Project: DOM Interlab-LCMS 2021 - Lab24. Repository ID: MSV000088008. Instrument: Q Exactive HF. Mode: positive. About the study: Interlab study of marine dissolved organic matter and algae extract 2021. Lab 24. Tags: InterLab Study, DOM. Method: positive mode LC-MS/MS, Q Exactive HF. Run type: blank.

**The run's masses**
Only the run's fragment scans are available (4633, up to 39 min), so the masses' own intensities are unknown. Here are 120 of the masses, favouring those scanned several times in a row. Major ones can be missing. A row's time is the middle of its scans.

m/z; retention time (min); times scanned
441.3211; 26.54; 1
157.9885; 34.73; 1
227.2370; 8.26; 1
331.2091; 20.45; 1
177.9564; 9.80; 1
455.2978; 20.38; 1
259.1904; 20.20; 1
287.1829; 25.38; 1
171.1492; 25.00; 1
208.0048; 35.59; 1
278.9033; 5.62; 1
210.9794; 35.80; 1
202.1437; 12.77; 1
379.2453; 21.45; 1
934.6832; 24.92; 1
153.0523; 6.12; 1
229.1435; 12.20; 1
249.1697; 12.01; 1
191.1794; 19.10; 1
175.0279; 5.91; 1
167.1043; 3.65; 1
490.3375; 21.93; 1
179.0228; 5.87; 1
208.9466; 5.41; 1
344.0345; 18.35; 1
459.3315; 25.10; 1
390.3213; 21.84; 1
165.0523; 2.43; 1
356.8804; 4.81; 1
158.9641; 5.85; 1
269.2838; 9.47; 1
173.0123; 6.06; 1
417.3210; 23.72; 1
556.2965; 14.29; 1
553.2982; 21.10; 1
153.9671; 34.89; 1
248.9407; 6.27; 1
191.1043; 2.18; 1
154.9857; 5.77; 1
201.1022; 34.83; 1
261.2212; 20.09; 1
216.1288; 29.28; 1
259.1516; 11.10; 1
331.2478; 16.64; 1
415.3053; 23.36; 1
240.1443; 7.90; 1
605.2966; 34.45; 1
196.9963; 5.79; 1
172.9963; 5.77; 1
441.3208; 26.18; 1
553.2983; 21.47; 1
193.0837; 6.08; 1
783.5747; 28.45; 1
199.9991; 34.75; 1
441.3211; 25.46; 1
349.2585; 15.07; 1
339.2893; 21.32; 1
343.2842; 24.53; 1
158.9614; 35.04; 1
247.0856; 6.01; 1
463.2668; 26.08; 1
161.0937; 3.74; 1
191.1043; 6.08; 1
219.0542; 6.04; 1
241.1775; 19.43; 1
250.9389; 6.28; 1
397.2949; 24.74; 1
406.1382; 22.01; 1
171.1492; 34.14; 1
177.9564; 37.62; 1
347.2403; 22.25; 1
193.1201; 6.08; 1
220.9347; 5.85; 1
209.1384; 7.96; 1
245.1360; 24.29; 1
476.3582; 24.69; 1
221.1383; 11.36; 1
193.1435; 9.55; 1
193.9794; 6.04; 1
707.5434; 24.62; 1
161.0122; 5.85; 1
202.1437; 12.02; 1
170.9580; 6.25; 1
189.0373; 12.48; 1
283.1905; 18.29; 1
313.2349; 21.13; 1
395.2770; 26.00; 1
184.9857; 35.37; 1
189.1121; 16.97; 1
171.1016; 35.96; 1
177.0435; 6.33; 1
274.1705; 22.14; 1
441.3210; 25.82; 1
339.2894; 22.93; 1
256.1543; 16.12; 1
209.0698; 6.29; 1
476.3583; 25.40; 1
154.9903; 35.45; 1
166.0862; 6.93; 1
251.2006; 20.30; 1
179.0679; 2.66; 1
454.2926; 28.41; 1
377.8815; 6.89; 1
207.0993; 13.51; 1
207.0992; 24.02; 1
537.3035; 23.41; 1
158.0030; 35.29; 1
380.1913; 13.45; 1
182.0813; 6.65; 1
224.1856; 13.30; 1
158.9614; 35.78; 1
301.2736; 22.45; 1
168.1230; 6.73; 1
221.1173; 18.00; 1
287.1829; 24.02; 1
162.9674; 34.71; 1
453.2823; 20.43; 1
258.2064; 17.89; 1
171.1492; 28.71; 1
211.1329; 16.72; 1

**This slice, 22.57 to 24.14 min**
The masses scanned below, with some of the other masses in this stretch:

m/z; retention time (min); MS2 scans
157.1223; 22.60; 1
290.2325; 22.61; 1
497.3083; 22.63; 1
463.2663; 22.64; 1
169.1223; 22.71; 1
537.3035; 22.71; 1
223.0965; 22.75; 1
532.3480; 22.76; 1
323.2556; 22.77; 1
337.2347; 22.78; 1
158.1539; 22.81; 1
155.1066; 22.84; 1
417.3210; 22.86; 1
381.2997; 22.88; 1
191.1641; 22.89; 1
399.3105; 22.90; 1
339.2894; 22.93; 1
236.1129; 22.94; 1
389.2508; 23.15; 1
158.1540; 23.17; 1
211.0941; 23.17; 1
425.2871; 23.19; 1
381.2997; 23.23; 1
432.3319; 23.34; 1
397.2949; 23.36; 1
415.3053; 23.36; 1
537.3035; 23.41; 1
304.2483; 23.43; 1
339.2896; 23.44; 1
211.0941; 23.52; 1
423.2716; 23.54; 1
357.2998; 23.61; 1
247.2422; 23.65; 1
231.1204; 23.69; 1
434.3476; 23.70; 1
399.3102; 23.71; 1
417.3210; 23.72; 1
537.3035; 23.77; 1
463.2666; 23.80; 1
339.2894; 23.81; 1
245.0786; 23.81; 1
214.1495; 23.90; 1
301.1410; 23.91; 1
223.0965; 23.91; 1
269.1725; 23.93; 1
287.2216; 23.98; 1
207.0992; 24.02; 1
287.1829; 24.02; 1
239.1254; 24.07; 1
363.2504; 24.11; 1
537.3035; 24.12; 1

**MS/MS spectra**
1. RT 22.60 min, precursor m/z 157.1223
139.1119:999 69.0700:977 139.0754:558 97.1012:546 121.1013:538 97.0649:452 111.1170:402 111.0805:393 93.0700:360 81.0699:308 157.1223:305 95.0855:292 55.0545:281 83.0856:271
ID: Likely formula C9H16O2 ([M+H]+, ion C9H17O2+). Estimated probability 0.93.
Ranked candidates for C9H16O2 [M+H]+:
Hept-trans-2-en-1-yl acetate, CCCCC=CCOC(C)=O: 0.03
hex-2-en-1-yl propanoate, CCCC=CCOC(=O)CC: 0.03
Delta-nonalactone, CCCCC1CCCC(=O)O1: 0.03
Allyl hexanoate, C=CCOC(=O)CCCCC: 0.03
none of these: 0.88
Peak assignments:
55.0545 C4H7+
69.0700 C5H9+
81.0699 C6H9+
83.0856 C6H11+
93.0700 C7H9+
95.0855 C7H11+
97.0649 C6H9O+
97.1012 C7H13+
111.0805 C7H11O+
111.1170 C8H15+
121.1013 C9H13+
139.1119 C9H15O+
157.1223 C9H17O2+ precursor

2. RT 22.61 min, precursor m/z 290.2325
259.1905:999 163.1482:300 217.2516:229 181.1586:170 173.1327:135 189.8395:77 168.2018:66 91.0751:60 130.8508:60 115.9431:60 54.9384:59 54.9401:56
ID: Likely formula C15H28O4 ([M+NH4]+, ion C15H32NO4+). Estimated probability 0.95.
Peak assignments:
91.0751 C4H11O2+
163.1482 C12H19+
173.1327 C13H17+
181.1586 C12H21O+
259.1905 C14H27O4+

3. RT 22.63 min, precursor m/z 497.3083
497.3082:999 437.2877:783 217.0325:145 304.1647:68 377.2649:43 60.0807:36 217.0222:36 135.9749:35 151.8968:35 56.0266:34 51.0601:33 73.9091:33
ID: Tentative composition C25H46NaO8+. Estimated probability 0.88.
Peak assignments:
217.0325 C6H10NaO7+
437.2877 C23H42NaO6+
497.3082 C25H46NaO8+ precursor

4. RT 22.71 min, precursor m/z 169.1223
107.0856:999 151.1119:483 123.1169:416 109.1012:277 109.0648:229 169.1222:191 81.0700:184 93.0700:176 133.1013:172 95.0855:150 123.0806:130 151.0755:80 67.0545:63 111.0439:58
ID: Likely formula C10H16O2 ([M+H]+, ion C10H17O2+). Estimated probability 0.95.
Peak assignments:
67.0545 C5H7+
81.0700 C6H9+
93.0700 C7H9+
95.0855 C7H11+
107.0856 C8H11+
109.0648 C7H9O+
109.1012 C8H13+
111.0439 C6H7O2+
123.0806 C8H11O+
123.1169 C9H15+
133.1013 C10H13+
151.1119 C10H15O+
169.1222 C10H17O2+ precursor

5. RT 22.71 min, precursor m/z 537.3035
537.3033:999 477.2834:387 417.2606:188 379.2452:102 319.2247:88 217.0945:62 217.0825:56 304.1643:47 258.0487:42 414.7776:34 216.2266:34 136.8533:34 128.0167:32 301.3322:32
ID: Likely formula C27H46O9 ([M+Na]+, ion C27H46NaO9+). Another ion of the same compound would help confirm this. Estimated probability 0.93.
Peak assignments:
304.1643 C16H25NaO4+•
319.2247 C18H32NaO3+
379.2452 C20H36NaO5+
417.2606 C23H38NaO5+
477.2834 C25H42NaO7+
537.3033 C27H46NaO9+ precursor

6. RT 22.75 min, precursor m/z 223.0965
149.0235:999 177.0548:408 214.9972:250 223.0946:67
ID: Likely formula C12H14O4 ([M+H]+, ion C12H15O4+). Estimated probability 0.95.
Ranked candidates for C12H14O4 [M+H]+:
Diethyl phthalate, CCOC(=O)c1ccccc1C(=O)OCC: 0.49
none of these: 0.51
Peak assignments:
149.0235 C8H5O3+
177.0548 C10H9O3+
223.0946 C12H15O4+ precursor

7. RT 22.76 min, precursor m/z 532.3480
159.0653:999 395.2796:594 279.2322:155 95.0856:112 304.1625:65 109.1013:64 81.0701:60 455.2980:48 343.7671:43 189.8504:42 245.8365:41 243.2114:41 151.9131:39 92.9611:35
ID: Appears at about the same time as scan 5, and together they fit one molecule, C27H46O9, as [M+Na]+ there and [M+NH4]+ here. That would make the ion C27H50NO9+.
Peak assignments:
81.0701 C6H9+
95.0856 C7H11+
109.1013 C8H13+
159.0653 C7H11O4+
243.2114 C18H27+
279.2322 C18H31O2+
395.2796 C23H39O5+

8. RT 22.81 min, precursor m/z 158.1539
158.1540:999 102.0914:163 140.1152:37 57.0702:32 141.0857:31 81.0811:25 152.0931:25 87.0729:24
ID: Likely formula C9H19NO ([M+H]+, ion C9H20NO+). Estimated probability 0.96.
Ranked candidates for C9H19NO [M+H]+:
N,N-dibutylformamide, CCCCN(C=O)CCCC: 0.27
N-tert-butyl-2,2-dimethylpropanamide, CC(C)(C)NC(=O)C(C)(C)C: 0.04
none of these: 0.69
Peak assignments:
57.0702 C4H9+
102.0914 C5H12NO+
158.1540 C9H20NO+ precursor

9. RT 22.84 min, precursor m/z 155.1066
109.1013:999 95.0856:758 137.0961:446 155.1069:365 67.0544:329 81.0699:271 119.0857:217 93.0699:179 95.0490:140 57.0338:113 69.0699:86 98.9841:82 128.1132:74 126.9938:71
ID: Likely formula C9H14O2 ([M+H]+, ion C9H15O2+). Estimated probability 0.94. Class: Lactones.
Ranked candidates for C9H14O2 [M+H]+:
Octahydrocoumarin, trans-(-)-, O=C1CCC2CCCCC2O1: 0.17
5-pent-1-enyloxolan-2-one, CCCC=CC1CCC(=O)O1: 0.17
5-(3-methylbut-1-enyl)oxolan-2-one, CC(C)C=CC1CCC(=O)O1: 0.05
5-(2,2-dimethylcyclopropyl)oxolan-2-one, CC1(C)CC1C1CCC(=O)O1: 0.03
none of these: 0.58
Peak assignments:
57.0338 C3H5O+
67.0544 C5H7+
69.0699 C5H9+
81.0699 C6H9+
93.0699 C7H9+
95.0490 C6H7O+
95.0856 C7H11+
109.1013 C8H13+
119.0857 C9H11+
137.0961 C9H13O+
155.1069 C9H15O2+ precursor

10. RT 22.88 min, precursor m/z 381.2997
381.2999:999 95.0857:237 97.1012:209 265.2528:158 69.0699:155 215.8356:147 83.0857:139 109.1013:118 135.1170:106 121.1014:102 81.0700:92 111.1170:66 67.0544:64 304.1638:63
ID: Ion formula C23H41O4+; adduct and structure open. Estimated probability 1.00. Class: Glycerolipids. May be an in-source fragment.
Peak assignments:
67.0544 C5H7+
69.0699 C5H9+
81.0700 C6H9+
83.0857 C6H11+
95.0857 C7H11+
97.1012 C7H13+
109.1013 C8H13+
111.1170 C8H15+
121.1014 C9H13+
135.1170 C10H15+
265.2528 C18H33O+
381.2999 C23H41O4+ precursor

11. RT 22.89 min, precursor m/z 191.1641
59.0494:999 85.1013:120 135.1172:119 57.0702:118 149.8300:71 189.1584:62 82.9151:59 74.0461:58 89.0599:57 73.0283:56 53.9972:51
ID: Likely formula C10H22O3 ([M+H]+, ion C10H23O3+). Estimated probability 0.97. Class: Organooxygen compounds.
Peak assignments:
57.0702 C4H9+
59.0494 C3H7O+
73.0283 C3H5O2+
85.1013 C6H13+
89.0599 C4H9O2+

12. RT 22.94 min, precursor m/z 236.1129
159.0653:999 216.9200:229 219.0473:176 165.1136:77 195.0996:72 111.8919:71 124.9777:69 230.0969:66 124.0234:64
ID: Ion formula C9H18NO6+; adduct and structure open. Estimated probability 0.98.
Ranked candidates for C9H14O6 [M+NH4]+:
triacetin, CC(=O)OCC(COC(C)=O)OC(C)=O: 0.37
none of these: 0.63
Peak assignments:
159.0653 C7H11O4+

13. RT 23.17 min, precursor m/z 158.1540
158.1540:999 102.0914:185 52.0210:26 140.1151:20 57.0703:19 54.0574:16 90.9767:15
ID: Likely formula C9H19NO ([M+H]+, ion C9H20NO+). Estimated probability 0.94.
Peak assignments:
57.0703 C4H9+
102.0914 C5H12NO+
158.1540 C9H20NO+ precursor

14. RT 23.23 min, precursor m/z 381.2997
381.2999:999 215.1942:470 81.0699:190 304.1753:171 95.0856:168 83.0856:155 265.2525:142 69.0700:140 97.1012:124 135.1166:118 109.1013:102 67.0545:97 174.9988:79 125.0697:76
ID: Low-mass fragments fit 135.1166 C10H15+, 109.1013 C8H13+, 97.1012 C7H13+, 95.0856 C7H11+, 83.0856 C6H11+, 81.0699 C6H9+, 69.0700 C5H9+, 67.0545 C5H7+. Formula: undetermined. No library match.

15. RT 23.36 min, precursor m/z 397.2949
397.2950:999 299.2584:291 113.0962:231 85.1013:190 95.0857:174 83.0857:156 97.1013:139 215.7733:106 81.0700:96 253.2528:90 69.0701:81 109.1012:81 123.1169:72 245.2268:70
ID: Ion formula C23H41O5+; adduct and structure open. Estimated probability 0.96.
Peak assignments:
69.0701 C5H9+
81.0700 C6H9+
83.0857 C6H11+
85.1013 C6H13+
95.0857 C7H11+
97.1013 C7H13+
109.1012 C8H13+
113.0962 C7H13O+
123.1169 C9H15+
245.2268 C18H29+
253.2528 C17H33O+
299.2584 C18H35O3+
397.2950 C23H41O5+ precursor

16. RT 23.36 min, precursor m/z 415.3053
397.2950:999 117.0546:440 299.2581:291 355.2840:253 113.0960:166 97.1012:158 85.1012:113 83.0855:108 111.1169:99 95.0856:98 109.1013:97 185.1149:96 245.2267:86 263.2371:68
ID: Likely formula C23H42O6 ([M+H]+, ion C23H43O6+). Estimated probability 0.98.
Peak assignments:
83.0855 C6H11+
85.1012 C6H13+
95.0856 C7H11+
97.1012 C7H13+
109.1013 C8H13+
111.1169 C8H15+
113.0960 C7H13O+
117.0546 C5H9O3+
263.2371 C18H31O+
299.2581 C18H35O3+
355.2840 C21H39O4+
397.2950 C23H41O5+

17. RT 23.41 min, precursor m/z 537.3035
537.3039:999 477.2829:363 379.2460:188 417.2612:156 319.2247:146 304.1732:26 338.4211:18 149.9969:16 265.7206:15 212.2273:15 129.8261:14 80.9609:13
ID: Likely formula C27H46O9 ([M+Na]+, ion C27H46NaO9+). Estimated probability 0.99.
Peak assignments:
319.2247 C18H32NaO3+
379.2460 C20H36NaO5+
417.2612 C23H38NaO5+
477.2829 C25H42NaO7+
537.3039 C27H46NaO9+ precursor

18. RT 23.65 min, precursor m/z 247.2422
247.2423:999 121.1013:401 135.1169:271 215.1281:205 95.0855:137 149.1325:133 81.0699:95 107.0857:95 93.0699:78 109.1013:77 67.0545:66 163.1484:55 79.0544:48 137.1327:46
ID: Ion formula C18H31+; adduct and structure open. Estimated probability 1.00.
Peak assignments:
67.0545 C5H7+
79.0544 C6H7+
81.0699 C6H9+
93.0699 C7H9+
95.0855 C7H11+
107.0857 C8H11+
109.1013 C8H13+
121.1013 C9H13+
135.1169 C10H15+
137.1327 C10H17+
149.1325 C11H17+
163.1484 C12H19+
247.2423 C18H31+ precursor

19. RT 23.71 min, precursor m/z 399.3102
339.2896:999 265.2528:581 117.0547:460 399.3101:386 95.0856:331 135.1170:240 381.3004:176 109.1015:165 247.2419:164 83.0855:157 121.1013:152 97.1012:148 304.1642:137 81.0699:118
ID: Ion formula C23H43O5+; adduct and structure open. Estimated probability 1.00. Class: Glycerolipids.
Peak assignments:
81.0699 C6H9+
83.0855 C6H11+
95.0856 C7H11+
97.1012 C7H13+
109.1015 C8H13+
117.0547 C5H9O3+
121.1013 C9H13+
135.1170 C10H15+
247.2419 C18H31+
265.2528 C18H33O+
339.2896 C21H39O3+
381.3004 C23H41O4+
399.3101 C23H43O5+ precursor

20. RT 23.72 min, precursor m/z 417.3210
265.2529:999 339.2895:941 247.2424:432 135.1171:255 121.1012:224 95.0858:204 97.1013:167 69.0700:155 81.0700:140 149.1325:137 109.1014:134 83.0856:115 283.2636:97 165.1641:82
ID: Likely formula C23H44O6 ([M+H]+, ion C23H45O6+). Estimated probability 0.99.
Peak assignments:
69.0700 C5H9+
81.0700 C6H9+
83.0856 C6H11+
95.0858 C7H11+
97.1013 C7H13+
109.1014 C8H13+
121.1012 C9H13+
135.1171 C10H15+
149.1325 C11H17+
165.1641 C12H21+
265.2529 C18H33O+
283.2636 C18H35O2+
339.2895 C21H39O3+

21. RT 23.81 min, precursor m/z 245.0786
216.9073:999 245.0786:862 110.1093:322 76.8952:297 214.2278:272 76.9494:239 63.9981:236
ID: Ion formula C12H14NaO4+; adduct and structure open. Another ion of the same compound would help confirm this.

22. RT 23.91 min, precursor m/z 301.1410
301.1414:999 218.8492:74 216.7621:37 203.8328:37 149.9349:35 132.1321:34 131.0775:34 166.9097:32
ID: Ion formula C16H22NaO4+; adduct and structure open. Another ion of the same compound would help confirm this.

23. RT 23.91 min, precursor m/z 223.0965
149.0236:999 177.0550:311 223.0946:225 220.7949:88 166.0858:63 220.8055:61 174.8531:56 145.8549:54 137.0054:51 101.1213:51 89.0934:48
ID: Tentatively Diethyl phthalate, CCOC(=O)c1ccccc1C(=O)OCC (C12H14O4, [M+H]+). Estimated probability 0.61.
Ranked candidates for C12H14O4 [M+H]+:
Diethyl phthalate, CCOC(=O)c1ccccc1C(=O)OCC: 0.61
none of these: 0.39
Peak assignments:
149.0236 C8H5O3+
177.0550 C10H9O3+
223.0946 C12H15O4+ precursor

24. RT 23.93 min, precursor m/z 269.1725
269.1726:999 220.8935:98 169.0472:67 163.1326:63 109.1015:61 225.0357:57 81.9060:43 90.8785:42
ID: Tentative composition C13H26NaO4+.

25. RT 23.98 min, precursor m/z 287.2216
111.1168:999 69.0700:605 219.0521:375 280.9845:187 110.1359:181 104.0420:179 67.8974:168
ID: Tentatively 2,2,4-Trimethyl-1,3-pentadienol diisobutyrate, CC(C)C(=O)OCC(C)(C)C(OC(=O)C(C)C)C(C)C (C16H30O4, [M+H]+). Estimated probability 0.69. Class: Carboxylic acids and derivatives.
Ranked candidates for C16H30O4 [M+H]+:
2,2,4-Trimethyl-1,3-pentadienol diisobutyrate, CC(C)C(=O)OCC(C)(C)C(OC(=O)C(C)C)C(C)C: 0.69
none of these: 0.31
Peak assignments:
69.0700 C5H9+
111.1168 C8H15+

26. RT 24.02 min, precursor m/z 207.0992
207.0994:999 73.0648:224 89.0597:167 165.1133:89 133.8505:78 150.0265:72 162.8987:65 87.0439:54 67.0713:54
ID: Low-mass fragments fit 89.0597 C4H9O2+, 87.0439 C4H7O2+, 73.0648 C4H9O+. Commonly read as 89.0597 (polyethylene glycol unit), though other structures fit. Formula: undetermined. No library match.

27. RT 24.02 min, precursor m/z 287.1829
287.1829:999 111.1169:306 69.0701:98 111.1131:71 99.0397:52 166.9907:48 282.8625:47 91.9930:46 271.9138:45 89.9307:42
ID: Low-mass fragments fit 111.1169 C8H15+, 69.0701 C5H9+. Formula: undetermined. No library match.

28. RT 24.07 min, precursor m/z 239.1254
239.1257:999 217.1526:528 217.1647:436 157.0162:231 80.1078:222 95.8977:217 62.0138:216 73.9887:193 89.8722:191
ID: Ion formula C11H20NaO4+; adduct and structure open. Another ion of the same compound would help confirm this.

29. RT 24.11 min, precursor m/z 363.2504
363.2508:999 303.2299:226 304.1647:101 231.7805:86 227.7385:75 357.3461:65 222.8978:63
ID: Tentative composition C20H36NaO4+.

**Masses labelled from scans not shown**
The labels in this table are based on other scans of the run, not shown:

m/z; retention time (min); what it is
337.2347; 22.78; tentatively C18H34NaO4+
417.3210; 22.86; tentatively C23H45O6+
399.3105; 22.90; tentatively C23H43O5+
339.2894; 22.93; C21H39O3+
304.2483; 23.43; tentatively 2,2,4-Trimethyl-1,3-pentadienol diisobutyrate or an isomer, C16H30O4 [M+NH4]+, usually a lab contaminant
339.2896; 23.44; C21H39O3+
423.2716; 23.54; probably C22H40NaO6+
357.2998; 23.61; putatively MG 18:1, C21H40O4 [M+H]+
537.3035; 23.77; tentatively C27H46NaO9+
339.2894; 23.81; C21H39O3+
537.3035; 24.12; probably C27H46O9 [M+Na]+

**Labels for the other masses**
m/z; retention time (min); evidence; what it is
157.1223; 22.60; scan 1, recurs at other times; probably C9H16O2 [M+H]+ (perhaps background, or a peak's tail)
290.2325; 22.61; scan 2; probably C15H28O4 [M+NH4]+
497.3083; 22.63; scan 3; tentatively C25H46NaO8+
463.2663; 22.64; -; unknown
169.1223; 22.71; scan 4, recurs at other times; probably C10H16O2 [M+H]+ (perhaps background, or a peak's tail)
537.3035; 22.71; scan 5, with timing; probably [M+Na]+ of the molecule that gives 532.3480 (C27H46O9)
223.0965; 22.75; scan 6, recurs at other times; probably C12H14O4 [M+H]+ (perhaps background, or a peak's tail)
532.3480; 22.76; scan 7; probably C27H46O9 [M+NH4]+
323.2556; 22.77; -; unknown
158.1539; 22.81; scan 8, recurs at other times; probably C9H19NO [M+H]+ (perhaps background, or a peak's tail)
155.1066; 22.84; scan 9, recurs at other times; probably C9H14O2 [M+H]+ (perhaps background, or a peak's tail)
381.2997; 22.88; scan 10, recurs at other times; C23H41O4+ (perhaps background, or a peak's tail)
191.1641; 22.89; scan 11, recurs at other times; probably C10H22O3 [M+H]+ (perhaps background, or a peak's tail)
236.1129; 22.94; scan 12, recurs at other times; C9H18NO6+ (perhaps background, or a peak's tail)
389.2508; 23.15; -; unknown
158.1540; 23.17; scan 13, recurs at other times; probably C9H19NO [M+H]+ (perhaps background, or a peak's tail)
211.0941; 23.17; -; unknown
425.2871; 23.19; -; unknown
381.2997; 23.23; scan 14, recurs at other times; unknown (perhaps background, or a peak's tail)
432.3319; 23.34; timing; probably [M+NH4]+ of the molecule that gives 415.3053 (C23H42O6)
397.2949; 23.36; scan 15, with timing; probably [M+H-H2O]+ of the molecule that gives 415.3053 (C23H42O6)
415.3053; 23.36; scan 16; probably C23H42O6 [M+H]+
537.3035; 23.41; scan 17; probably C27H46O9 [M+Na]+
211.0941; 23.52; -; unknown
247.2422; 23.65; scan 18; C18H31+
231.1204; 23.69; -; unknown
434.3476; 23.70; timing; probably [M+NH4]+ of the molecule that gives 417.3210 (C23H44O6)
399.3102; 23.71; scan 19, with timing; probably [M+H-H2O]+ of the molecule that gives 417.3210 (C23H44O6)
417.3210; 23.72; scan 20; probably C23H44O6 [M+H]+
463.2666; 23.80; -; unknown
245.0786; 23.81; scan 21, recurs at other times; probably C12H14NaO4+ (perhaps background, or a peak's tail)
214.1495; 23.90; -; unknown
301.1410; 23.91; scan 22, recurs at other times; probably C16H22NaO4+ (perhaps background, or a peak's tail)
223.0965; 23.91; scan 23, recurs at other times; tentatively Diethyl phthalate, C12H14O4 [M+H]+, usually a lab contaminant (perhaps background, or a peak's tail)
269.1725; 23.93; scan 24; tentatively C13H26NaO4+
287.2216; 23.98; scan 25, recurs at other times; tentatively 2,2,4-Trimethyl-1,3-pentadienol diisobutyrate, C16H30O4 [M+H]+, usually a lab contaminant (perhaps background, or a peak's tail)
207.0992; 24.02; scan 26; unknown
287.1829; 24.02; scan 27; unknown
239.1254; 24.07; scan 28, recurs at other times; probably C11H20NaO4+ (perhaps background, or a peak's tail)
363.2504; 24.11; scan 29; tentatively C20H36NaO4+

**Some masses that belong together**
- At 22.76 min, 2 masses probably come from one molecule, C27H46O9: 532.3480 [M+NH4]+ and 537.3035 [M+Na]+.
- At 23.36 min, 3 masses probably come from one molecule, C23H42O6: 415.3053 [M+H]+, 432.3319 [M+NH4]+ and 397.2949 [M+H-H2O]+.
- At 23.72 min, 3 masses probably come from one molecule, C23H44O6: 417.3210 [M+H]+, 434.3476 [M+NH4]+ and 399.3102 [M+H-H2O]+.